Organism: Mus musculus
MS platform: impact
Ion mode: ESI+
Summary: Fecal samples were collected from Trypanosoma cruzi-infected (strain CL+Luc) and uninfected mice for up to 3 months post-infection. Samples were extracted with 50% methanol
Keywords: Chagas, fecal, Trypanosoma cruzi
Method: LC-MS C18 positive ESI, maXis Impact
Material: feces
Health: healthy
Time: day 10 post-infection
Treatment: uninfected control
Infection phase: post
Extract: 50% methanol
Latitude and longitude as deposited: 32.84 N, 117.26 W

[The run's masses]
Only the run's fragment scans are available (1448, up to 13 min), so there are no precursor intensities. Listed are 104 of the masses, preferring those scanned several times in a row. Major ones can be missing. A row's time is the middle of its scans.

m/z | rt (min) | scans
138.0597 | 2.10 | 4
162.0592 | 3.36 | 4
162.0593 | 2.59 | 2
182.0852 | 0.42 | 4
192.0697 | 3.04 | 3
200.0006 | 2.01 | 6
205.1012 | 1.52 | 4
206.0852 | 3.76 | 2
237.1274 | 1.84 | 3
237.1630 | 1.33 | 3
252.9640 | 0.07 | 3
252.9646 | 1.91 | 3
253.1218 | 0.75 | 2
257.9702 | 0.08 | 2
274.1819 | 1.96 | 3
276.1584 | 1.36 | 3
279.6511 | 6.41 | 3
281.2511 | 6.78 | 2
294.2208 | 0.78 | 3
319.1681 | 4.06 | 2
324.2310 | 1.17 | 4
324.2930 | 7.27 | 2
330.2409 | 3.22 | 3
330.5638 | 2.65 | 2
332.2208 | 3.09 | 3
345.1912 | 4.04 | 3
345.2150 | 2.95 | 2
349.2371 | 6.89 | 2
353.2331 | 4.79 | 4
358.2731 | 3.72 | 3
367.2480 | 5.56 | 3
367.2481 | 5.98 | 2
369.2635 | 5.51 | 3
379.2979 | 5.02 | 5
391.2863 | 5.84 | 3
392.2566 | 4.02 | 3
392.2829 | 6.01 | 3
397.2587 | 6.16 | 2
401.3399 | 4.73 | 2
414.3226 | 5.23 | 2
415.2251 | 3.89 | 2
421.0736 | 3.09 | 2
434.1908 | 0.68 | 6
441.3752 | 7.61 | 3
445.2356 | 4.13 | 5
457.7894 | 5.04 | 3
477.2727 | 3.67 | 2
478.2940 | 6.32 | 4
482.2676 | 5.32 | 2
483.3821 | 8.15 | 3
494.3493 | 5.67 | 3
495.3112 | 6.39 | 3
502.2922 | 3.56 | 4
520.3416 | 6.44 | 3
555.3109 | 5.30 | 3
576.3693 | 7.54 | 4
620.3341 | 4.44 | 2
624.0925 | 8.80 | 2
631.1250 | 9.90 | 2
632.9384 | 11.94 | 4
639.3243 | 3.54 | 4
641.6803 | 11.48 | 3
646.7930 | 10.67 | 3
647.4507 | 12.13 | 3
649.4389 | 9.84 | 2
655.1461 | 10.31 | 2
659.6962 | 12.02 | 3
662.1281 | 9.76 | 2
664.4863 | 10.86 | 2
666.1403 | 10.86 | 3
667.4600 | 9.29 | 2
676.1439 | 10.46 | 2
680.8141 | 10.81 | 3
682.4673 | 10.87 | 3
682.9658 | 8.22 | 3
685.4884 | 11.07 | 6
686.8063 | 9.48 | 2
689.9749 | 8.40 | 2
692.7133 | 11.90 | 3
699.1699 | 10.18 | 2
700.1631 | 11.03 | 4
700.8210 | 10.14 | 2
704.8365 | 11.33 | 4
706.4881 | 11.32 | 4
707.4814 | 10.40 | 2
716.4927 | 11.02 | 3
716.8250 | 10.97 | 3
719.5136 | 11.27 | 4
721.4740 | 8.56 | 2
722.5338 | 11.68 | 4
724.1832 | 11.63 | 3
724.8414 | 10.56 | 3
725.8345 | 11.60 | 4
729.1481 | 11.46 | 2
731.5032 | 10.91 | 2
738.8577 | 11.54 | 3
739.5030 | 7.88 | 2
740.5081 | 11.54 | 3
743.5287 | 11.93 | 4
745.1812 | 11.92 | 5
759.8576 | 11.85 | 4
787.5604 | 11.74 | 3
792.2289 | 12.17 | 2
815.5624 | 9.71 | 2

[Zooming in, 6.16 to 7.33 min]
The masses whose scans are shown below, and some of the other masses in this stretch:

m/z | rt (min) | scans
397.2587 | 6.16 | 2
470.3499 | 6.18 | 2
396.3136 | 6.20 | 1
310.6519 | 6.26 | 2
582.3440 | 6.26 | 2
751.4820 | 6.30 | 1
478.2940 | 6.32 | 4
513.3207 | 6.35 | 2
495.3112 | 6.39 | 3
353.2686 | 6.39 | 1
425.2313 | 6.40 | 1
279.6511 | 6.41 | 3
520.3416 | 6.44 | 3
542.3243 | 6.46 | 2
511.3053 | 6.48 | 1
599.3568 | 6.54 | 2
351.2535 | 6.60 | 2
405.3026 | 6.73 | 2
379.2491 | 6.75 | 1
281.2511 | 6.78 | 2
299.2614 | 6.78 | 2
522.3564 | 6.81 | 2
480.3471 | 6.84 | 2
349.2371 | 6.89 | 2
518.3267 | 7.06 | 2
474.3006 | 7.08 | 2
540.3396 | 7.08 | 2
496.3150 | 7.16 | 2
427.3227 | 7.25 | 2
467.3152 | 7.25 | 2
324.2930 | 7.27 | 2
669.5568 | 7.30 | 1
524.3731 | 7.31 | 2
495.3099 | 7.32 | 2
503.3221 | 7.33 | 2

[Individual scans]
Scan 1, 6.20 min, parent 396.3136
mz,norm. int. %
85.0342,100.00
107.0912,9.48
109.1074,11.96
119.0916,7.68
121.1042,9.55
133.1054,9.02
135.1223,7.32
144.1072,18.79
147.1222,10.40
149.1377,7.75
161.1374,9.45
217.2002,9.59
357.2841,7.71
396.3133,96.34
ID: Best ion formula, uncertain: C23H42NO4+. A better scan would help confirm this. Much of the strong signal is not assigned to this ion.

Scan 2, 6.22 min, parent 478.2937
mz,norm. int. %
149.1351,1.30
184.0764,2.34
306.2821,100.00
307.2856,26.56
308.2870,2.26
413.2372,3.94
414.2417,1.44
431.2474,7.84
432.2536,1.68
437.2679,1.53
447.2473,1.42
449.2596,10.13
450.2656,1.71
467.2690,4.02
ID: [M+H]+ of C23H44NO7P; a weak lead is GP-NAE 18:2, CCCCCC=CCC=CCCCCCCCC(=O)NCCOP(=O)(O)OCC(O)CO or something close to it. Estimated probability 0.65. Likely class: Glycerophospholipids.

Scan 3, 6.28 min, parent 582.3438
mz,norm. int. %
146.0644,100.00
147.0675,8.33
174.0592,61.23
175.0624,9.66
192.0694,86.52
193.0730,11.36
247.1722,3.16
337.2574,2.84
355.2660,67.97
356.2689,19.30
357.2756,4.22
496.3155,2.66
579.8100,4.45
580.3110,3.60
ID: Ion formula C34H48NO7+; adduct and structure open. A better scan would help confirm this. Much of the strong signal is not assigned to this ion.

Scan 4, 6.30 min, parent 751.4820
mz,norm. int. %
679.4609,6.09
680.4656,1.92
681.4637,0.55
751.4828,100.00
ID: Best ion formula, uncertain: C36H72NaO14+. Another ion of the same compound would help confirm this. Estimated probability 0.76.

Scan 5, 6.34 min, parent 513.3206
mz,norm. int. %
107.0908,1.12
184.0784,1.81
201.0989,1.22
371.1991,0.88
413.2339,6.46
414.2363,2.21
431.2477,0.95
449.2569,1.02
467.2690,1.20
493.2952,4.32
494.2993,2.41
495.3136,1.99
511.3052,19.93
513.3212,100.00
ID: Not annotated.

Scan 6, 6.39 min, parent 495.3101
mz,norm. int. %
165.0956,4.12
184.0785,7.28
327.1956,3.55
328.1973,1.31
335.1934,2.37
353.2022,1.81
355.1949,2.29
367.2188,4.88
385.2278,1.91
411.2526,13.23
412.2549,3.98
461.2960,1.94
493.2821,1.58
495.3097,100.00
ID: No annotation.

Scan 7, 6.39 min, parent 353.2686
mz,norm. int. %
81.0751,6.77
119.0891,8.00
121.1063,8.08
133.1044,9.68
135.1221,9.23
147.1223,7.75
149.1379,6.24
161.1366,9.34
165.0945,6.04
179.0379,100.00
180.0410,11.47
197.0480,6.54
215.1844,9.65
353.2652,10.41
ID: Best ion formula, uncertain: C21H37O4+. A better scan would help confirm this. Much of the strong signal is not assigned to this ion.

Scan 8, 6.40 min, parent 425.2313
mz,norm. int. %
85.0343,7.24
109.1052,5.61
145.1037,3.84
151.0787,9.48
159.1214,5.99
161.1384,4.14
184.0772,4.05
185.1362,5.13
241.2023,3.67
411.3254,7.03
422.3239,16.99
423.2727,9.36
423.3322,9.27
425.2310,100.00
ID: Best ion formula, uncertain: C24H34NaO5+. A better scan would help confirm this.

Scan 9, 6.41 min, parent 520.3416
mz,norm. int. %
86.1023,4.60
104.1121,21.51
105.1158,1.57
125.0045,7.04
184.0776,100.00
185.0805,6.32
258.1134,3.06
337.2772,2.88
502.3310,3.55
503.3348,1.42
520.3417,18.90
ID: C26H51NO7P+; most likely C26H50NO7P as [M+H]+. No structure assigned. Estimated probability 0.98. Likely class: Glycerophospholipids.

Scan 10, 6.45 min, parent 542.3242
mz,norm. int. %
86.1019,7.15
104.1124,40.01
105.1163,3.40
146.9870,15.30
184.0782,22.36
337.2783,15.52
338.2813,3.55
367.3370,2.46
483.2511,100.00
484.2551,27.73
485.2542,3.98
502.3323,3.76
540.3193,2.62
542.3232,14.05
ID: Elutes with scan 9, and the two masses fit one molecule, C26H50NO7P, as [M+H]+ there and [M+Na]+ here. That would make the ion C26H50NNaO7P+.

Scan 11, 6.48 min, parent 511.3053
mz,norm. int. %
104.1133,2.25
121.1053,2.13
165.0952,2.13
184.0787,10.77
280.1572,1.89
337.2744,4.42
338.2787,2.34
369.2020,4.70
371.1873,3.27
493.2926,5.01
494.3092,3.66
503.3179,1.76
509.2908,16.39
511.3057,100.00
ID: Losses from the precursor: H2O to 493.2926. C29H44NaO6+; most likely C29H44O6 as [M+Na]+. No structure assigned.

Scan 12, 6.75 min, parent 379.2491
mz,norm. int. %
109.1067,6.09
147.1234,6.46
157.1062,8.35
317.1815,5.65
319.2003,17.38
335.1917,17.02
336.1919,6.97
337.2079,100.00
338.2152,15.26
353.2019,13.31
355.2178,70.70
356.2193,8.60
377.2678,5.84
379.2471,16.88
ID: Ion formula C22H35O5+; adduct and structure open. A better scan would help confirm this. Much of the strong signal is not assigned to this ion.

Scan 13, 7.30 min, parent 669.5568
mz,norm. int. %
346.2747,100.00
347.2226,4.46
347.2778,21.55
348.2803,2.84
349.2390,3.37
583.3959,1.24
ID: Best ion formula, uncertain: C40H74N2NaO4+. Estimated probability 0.88.

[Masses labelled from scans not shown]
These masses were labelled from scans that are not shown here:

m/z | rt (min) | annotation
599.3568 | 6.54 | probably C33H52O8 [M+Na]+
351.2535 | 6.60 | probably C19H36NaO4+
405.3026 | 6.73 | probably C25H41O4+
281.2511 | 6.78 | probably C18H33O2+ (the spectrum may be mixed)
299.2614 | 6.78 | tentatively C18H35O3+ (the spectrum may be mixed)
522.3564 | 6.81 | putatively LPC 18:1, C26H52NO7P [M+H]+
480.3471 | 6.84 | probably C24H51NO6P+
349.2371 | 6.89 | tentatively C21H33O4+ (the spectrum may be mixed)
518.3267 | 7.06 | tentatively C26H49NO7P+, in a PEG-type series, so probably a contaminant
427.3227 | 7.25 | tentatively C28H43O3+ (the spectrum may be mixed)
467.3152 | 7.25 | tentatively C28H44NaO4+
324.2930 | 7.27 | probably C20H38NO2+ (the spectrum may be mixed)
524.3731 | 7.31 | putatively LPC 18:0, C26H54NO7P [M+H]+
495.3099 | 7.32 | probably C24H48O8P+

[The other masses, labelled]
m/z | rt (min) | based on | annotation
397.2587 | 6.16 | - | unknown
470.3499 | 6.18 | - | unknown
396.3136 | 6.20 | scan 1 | tentatively C23H42NO4+ (the spectrum may be mixed)
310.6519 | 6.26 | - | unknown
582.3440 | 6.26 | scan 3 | probably C34H48NO7+ (the spectrum may be mixed)
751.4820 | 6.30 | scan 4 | tentatively C36H72NaO14+
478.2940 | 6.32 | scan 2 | tentatively GP-NAE 18:2 or an isomer, C23H44NO7P [M+H]+
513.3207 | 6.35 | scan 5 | unknown
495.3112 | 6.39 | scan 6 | unknown
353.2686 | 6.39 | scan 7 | tentatively C21H37O4+ (the spectrum may be mixed)
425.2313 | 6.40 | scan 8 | tentatively C24H34NaO5+
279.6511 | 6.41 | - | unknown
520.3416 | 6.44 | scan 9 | probably C26H50NO7P [M+H]+
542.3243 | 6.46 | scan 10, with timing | probably [M+Na]+ of the molecule that gives 520.3416 (C26H50NO7P)
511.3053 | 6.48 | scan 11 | probably C29H44O6 [M+Na]+
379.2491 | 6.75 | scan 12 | probably C22H35O5+ (the spectrum may be mixed)
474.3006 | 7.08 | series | likely an ethoxylated polymer, one of a series 44.026 Da apart in neutral mass
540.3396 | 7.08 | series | likely an ethoxylated polymer, one of a series 44.026 Da apart in neutral mass
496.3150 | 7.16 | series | likely an ethoxylated polymer, one of a series 44.026 Da apart in neutral mass
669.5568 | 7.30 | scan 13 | tentatively C40H74N2NaO4+
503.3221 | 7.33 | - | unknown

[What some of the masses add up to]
- At 6.44 min, 2 masses probably come from one molecule, C26H50NO7P: 520.3416 [M+H]+ and 542.3243 [M+Na]+.